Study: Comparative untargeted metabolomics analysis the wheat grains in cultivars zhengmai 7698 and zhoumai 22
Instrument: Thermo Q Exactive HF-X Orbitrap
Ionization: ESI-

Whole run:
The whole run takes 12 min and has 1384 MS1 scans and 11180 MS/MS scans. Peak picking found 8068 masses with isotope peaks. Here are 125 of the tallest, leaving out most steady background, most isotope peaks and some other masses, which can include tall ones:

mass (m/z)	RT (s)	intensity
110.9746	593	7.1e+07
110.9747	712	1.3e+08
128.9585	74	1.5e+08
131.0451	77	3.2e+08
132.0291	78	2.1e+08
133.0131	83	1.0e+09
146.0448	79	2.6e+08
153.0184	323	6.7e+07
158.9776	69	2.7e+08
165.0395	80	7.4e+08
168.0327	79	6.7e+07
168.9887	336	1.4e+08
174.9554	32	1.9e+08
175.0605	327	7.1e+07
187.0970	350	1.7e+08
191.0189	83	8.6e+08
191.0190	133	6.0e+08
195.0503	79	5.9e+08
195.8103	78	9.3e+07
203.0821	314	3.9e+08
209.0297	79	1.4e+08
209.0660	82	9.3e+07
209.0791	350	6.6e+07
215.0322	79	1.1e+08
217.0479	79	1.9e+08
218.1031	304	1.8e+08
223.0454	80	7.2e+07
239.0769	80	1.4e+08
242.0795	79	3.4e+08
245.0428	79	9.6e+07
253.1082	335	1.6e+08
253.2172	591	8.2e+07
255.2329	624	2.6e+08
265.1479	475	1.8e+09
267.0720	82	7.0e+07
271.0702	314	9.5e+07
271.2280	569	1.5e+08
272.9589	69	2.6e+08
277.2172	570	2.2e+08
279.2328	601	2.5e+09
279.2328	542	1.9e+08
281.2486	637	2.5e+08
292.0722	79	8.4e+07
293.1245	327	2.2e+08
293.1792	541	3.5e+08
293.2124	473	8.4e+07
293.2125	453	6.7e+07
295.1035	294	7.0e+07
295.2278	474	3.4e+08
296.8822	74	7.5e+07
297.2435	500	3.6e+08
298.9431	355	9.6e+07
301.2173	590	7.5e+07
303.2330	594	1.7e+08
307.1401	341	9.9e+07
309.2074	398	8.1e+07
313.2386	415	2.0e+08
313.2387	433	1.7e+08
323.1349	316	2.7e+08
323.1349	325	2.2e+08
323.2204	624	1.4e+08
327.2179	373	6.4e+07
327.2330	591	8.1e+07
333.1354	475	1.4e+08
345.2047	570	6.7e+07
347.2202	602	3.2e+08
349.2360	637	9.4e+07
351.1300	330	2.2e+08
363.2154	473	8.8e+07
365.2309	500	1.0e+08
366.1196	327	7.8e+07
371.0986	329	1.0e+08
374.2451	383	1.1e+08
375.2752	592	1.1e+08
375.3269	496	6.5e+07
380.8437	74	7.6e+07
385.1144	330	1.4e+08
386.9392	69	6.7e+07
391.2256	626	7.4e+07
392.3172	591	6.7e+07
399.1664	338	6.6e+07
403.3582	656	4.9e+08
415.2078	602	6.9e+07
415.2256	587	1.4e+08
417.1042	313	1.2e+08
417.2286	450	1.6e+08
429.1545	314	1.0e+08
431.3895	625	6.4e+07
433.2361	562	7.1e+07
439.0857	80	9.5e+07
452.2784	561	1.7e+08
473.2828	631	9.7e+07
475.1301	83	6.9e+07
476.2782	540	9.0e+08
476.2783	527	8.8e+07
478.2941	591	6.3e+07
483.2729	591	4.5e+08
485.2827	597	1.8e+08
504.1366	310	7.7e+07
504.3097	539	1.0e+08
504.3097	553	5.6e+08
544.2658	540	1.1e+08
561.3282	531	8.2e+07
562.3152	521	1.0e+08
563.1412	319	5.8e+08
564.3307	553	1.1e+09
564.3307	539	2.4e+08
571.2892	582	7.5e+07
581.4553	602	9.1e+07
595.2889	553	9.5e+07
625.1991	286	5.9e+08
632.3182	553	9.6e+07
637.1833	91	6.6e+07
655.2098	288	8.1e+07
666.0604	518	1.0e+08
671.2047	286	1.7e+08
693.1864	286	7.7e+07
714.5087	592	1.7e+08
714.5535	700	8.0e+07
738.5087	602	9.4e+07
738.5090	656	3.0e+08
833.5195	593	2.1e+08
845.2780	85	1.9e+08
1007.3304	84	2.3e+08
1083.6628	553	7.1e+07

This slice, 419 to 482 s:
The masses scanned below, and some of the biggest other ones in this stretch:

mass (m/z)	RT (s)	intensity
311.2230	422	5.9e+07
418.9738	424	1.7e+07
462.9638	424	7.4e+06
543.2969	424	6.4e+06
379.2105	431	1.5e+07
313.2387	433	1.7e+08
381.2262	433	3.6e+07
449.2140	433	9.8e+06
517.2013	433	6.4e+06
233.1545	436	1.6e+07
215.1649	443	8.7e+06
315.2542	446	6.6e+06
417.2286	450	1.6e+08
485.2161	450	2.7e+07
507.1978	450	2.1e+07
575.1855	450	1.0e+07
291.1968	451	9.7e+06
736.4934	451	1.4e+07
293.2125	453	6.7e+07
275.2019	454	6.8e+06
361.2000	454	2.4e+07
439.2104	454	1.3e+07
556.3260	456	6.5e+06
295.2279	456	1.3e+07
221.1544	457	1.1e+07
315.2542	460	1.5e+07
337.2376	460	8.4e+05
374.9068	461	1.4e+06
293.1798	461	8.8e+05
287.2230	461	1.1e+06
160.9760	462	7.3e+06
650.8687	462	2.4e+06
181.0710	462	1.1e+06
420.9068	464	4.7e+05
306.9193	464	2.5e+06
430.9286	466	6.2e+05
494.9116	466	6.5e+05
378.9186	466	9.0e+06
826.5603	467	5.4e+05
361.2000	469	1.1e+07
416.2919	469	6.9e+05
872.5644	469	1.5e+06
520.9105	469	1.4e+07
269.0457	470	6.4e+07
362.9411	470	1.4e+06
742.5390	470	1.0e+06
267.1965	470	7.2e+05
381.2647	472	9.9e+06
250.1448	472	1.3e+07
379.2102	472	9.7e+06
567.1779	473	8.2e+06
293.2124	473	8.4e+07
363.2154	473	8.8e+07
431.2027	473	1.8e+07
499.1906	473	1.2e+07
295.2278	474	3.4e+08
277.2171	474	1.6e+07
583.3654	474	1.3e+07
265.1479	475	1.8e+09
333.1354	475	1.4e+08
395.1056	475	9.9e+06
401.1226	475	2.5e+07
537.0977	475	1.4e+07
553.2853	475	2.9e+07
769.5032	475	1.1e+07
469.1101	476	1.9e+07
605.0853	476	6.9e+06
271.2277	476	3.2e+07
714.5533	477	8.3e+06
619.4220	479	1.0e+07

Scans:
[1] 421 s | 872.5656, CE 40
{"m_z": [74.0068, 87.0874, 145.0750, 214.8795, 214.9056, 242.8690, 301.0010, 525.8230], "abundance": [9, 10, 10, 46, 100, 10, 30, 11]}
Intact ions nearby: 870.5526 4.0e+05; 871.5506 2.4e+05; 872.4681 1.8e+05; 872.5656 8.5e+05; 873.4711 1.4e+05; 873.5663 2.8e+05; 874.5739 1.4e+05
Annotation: Best ion formula, uncertain: C46H83NO12P-. This scan alone may not settle the call. Much of the strong signal is not assigned to this ion.

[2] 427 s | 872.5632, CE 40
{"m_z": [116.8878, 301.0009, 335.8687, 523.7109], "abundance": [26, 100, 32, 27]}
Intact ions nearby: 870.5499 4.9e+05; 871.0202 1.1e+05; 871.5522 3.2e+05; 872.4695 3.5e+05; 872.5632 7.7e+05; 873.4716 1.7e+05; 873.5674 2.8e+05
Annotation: Best ion formula, uncertain: C44H84NNaO12P-. This ion alone may not settle the call.

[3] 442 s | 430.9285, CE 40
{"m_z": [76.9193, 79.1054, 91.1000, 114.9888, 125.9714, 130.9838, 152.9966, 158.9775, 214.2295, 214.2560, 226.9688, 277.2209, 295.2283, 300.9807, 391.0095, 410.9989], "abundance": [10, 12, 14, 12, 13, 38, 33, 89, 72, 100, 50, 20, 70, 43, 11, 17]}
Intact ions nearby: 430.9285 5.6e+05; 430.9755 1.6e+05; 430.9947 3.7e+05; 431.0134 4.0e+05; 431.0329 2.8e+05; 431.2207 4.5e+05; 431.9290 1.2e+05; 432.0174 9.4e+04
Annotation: Reads as inorganic or metal-containing ion. This scan alone may not settle the call. The spectrum may be mixed.

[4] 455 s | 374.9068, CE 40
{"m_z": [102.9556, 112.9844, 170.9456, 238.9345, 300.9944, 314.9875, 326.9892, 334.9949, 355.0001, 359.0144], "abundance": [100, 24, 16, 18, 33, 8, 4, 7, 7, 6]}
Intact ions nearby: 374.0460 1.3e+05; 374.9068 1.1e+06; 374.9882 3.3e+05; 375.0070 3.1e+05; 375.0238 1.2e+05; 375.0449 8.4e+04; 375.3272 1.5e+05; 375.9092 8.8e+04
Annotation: Probably not a sample metabolite as such: salt cluster ion, C5H5O10ClNa5-. This scan alone may not settle the call. The spectrum may be mixed.

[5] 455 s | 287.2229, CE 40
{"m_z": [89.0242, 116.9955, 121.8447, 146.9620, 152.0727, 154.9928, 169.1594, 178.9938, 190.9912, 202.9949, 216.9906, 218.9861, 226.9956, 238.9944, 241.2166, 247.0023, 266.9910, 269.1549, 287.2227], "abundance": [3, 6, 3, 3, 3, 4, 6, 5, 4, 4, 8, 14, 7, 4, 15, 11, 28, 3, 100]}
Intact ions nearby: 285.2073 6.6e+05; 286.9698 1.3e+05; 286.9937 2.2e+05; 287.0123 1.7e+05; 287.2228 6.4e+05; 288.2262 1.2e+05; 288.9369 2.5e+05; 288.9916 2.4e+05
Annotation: Precursor loses CH2O2 to 241.2166.

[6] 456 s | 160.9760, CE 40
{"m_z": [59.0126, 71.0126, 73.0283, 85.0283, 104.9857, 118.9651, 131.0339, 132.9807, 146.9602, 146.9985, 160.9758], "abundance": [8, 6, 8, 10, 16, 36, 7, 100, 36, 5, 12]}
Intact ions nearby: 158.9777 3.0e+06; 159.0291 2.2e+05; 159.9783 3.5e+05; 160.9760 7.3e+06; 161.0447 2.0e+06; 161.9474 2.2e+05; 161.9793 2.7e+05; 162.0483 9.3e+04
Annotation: Precursor loses CO to 132.9807, C2H2O to 118.9651.

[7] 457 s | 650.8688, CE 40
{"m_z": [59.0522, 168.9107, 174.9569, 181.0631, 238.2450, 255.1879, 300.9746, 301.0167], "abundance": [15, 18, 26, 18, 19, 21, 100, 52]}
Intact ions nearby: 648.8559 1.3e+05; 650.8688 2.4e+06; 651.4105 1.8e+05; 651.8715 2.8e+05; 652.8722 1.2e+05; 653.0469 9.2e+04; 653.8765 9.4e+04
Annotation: Reads as inorganic or metal-containing ion. This scan alone may not settle the call.

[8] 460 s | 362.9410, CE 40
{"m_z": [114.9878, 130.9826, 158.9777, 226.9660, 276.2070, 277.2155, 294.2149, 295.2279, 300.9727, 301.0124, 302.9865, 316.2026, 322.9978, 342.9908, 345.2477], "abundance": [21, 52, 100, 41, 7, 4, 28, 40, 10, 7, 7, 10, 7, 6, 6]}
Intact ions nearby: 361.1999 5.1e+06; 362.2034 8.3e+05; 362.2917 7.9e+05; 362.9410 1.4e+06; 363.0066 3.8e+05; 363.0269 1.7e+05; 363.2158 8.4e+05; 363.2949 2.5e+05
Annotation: Reads as inorganic or metal-containing ion. The spectrum may be mixed.

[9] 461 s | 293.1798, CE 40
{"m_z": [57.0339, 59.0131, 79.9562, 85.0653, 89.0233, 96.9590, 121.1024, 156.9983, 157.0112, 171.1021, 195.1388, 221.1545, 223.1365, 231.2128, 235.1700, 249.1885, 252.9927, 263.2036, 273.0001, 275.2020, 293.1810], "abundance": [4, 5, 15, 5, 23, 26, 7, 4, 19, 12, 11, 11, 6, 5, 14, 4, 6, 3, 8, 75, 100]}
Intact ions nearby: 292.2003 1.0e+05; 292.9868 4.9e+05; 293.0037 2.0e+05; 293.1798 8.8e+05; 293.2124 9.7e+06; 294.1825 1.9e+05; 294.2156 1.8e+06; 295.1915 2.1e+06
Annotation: Best ion formula, uncertain: C14H29O4S-. The call may need more than this one scan. The spectrum may be mixed.

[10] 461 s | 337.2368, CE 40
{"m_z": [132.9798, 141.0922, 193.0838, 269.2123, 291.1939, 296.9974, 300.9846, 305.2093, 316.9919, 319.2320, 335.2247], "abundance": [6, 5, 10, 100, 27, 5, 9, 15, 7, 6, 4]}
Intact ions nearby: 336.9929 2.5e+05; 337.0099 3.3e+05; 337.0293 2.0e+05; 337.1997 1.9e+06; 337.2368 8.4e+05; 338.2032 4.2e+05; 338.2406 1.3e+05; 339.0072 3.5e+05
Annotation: Best ion formula, uncertain: C18H34NaO4-. This ion alone may not settle the call. The spectrum may be mixed.

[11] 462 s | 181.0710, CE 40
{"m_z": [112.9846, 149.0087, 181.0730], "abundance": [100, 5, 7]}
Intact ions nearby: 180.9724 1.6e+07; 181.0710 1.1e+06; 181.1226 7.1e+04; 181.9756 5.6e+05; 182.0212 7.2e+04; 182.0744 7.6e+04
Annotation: Best ion formula, uncertain: C6H13O6-. This scan alone may not settle the call. Much of the strong signal is not assigned to this ion. The spectrum may be mixed.

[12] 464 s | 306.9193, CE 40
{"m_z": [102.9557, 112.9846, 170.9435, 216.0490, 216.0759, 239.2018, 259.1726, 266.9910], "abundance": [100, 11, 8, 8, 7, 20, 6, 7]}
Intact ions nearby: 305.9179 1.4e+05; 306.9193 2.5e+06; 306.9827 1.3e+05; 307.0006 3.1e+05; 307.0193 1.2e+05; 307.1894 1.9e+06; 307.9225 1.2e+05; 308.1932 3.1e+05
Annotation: Probably not a sample metabolite as such: salt cluster ion, C4H4O8ClNa4-.

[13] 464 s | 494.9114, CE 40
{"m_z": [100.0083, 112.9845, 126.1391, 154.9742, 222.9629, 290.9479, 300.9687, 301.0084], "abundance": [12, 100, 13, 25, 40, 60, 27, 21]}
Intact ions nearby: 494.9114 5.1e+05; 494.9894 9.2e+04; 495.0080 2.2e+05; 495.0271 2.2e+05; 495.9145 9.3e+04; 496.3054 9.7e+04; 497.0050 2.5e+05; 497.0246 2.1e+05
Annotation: Reads as inorganic or metal-containing ion. The spectrum may be mixed.

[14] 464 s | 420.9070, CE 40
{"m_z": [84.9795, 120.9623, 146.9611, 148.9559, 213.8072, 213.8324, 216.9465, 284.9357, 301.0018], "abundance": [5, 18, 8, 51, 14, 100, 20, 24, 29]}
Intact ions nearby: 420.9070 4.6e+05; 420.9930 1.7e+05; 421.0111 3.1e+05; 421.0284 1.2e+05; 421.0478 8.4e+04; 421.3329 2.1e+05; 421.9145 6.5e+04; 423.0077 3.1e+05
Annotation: Reads as inorganic or metal-containing ion. The spectrum may be mixed.

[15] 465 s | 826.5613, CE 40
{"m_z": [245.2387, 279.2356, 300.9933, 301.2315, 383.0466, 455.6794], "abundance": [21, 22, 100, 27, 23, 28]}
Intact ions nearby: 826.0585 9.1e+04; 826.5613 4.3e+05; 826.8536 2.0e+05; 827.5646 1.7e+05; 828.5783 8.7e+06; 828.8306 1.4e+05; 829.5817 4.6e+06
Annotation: Best ion formula, uncertain: C45H81NO10P-.

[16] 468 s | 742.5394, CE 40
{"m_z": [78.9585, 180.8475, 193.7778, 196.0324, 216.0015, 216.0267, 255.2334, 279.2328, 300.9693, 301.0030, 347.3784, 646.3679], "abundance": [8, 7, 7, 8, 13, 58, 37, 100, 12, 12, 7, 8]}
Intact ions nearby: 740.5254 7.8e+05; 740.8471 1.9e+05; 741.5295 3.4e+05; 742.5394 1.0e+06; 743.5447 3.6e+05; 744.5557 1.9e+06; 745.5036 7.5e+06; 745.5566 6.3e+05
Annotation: Best ion formula, uncertain: C41H77NO8P-.

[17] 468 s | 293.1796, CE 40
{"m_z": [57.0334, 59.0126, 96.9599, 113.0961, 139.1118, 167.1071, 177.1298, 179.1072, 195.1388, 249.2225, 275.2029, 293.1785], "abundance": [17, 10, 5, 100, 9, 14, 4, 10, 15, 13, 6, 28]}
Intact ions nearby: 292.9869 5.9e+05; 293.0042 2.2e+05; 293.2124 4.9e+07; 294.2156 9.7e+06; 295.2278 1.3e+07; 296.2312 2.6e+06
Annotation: Formula candidates: C14H29O4S- 0.26. The spectrum may be mixed.

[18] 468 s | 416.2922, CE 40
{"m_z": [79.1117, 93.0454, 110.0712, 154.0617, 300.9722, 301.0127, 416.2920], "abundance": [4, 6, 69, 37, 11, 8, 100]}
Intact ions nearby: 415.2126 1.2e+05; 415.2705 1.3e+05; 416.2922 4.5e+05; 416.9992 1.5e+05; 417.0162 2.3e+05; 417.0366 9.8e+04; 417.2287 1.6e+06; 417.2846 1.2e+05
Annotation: Formula candidates: C24H38N3O3- 0.62. Top candidate: [M-H]- of C24H39N3O3. Under C24H38N3O3-: fragments: 154.0617 C6H8N3O2-, 110.0712 C5H8N3-, 93.0454 C5H5N2-. The spectrum may be mixed.

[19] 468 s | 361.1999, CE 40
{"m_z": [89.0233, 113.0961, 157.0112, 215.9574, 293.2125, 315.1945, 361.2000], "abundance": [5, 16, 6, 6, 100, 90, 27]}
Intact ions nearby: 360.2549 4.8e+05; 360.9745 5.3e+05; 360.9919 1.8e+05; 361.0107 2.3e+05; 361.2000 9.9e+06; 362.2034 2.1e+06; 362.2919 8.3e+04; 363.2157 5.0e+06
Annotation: Best ion formula, uncertain: C21H29O5-.
Peak formulas, by exact mass:
  89.0233: C3H5O3-
  113.0961: C7H13O-
  315.1945: C20H27O3- loss of CH2O2
  361.2000: precursor

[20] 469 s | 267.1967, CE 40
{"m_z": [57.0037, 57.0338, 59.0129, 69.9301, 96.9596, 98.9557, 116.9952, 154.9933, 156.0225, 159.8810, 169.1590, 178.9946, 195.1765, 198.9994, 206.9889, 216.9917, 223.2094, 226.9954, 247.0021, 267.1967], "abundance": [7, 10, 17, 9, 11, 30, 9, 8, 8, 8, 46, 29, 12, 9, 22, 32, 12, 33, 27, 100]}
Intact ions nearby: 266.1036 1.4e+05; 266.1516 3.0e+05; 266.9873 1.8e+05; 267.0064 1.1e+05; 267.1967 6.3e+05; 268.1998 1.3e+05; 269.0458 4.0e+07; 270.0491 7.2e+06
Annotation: Not annotated.

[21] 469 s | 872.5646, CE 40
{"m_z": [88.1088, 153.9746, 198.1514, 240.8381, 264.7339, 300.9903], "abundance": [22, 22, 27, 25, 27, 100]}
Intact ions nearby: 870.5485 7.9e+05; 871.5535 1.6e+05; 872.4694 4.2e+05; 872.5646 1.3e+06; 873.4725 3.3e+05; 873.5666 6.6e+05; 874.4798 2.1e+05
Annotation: Best ion formula, uncertain: C46H83NO12P-. This ion alone may not settle the call.

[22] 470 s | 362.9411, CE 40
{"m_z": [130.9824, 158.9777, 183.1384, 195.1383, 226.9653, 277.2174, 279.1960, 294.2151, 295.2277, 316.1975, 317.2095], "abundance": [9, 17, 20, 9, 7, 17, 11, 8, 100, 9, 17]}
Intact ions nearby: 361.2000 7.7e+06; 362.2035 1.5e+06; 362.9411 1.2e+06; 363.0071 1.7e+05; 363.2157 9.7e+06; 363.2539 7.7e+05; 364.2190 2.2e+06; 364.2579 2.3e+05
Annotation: Reads as inorganic or metal-containing ion. This scan alone may not settle the call. The spectrum may be mixed.

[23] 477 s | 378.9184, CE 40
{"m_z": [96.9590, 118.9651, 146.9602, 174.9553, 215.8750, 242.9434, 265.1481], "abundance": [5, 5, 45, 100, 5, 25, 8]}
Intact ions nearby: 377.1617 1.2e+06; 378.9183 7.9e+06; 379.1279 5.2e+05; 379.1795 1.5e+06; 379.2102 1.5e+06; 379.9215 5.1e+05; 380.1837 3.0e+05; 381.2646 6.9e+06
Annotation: Reads as inorganic or metal-containing ion.

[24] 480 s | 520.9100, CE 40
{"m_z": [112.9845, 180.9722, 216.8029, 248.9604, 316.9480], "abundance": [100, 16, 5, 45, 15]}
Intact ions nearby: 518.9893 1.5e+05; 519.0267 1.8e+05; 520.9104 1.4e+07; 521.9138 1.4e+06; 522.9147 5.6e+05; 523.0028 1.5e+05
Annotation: Reads as inorganic or metal-containing ion.

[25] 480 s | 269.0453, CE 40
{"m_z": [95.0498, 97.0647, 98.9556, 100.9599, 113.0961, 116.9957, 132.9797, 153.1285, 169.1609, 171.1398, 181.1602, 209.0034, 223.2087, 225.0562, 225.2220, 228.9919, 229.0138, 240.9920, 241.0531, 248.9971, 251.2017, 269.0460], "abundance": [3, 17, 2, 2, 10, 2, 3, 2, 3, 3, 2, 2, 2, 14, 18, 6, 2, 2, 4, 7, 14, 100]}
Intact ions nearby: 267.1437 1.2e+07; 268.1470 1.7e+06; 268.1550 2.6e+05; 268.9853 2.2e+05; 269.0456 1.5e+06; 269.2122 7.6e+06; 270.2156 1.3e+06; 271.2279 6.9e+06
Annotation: Best ion formula, uncertain: C15H9O5-. The spectrum may be mixed.

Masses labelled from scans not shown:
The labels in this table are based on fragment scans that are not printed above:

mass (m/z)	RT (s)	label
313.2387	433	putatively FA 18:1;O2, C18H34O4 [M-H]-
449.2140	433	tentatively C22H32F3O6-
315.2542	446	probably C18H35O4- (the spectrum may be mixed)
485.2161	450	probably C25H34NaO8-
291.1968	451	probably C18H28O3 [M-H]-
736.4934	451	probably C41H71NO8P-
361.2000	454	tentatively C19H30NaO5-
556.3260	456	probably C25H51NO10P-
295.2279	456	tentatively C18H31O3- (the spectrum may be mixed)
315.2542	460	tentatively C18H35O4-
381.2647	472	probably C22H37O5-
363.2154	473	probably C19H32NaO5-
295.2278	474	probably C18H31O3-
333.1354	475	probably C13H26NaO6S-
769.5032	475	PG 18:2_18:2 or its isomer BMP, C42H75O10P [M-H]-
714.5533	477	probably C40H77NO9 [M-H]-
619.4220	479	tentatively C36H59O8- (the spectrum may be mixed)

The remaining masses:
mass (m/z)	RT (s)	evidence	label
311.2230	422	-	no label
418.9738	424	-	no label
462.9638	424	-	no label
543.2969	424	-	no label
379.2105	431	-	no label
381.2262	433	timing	probably [M-H+HCOONa]- of the molecule that gives 313.2387 (putatively FA 18:1;O2)
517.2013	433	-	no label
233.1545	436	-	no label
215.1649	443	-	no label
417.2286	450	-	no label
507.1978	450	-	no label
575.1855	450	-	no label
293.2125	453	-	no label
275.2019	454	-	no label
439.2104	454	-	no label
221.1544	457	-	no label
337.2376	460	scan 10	tentatively C18H34NaO4- (the spectrum may be mixed)
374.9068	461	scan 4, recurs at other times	probably a salt cluster ion (perhaps background, or a peak's tail)
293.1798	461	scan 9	tentatively C14H29O4S- (the spectrum may be mixed)
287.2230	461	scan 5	no label
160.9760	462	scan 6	no label
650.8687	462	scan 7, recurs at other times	probably an inorganic or metal-containing ion (perhaps background, or a peak's tail)
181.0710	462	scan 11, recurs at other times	tentatively C6H13O6- (the spectrum may be mixed) (perhaps background, or a peak's tail)
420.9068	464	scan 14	probably an inorganic or metal-containing ion
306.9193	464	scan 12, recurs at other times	probably a salt cluster ion (perhaps background, or a peak's tail)
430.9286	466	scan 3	probably an inorganic or metal-containing ion
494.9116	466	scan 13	probably an inorganic or metal-containing ion
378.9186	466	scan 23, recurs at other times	probably an inorganic or metal-containing ion (perhaps background, or a peak's tail)
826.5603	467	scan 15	tentatively C45H81NO10P-
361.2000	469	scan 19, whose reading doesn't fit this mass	no label
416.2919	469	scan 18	no label
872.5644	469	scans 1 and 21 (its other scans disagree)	tentatively C46H83NO12P- (the spectrum may be mixed)
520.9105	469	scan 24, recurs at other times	probably an inorganic or metal-containing ion (perhaps background, or a peak's tail)
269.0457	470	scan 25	tentatively C15H9O5- (the spectrum may be mixed)
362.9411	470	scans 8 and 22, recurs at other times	probably an inorganic or metal-containing ion (perhaps background, or a peak's tail)
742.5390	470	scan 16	tentatively C41H77NO8P-
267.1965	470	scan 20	no label
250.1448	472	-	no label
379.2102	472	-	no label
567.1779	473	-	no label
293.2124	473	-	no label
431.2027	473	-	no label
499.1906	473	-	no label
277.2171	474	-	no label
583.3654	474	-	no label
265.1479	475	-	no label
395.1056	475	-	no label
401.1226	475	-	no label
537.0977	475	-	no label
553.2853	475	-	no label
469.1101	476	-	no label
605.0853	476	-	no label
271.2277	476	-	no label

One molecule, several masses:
- At 433 s, 2 masses probably come from one molecule, putatively FA 18:1;O2 (C18H34O4): 313.2387 [M-H]- and 381.2262 [M-H+HCOONa]-.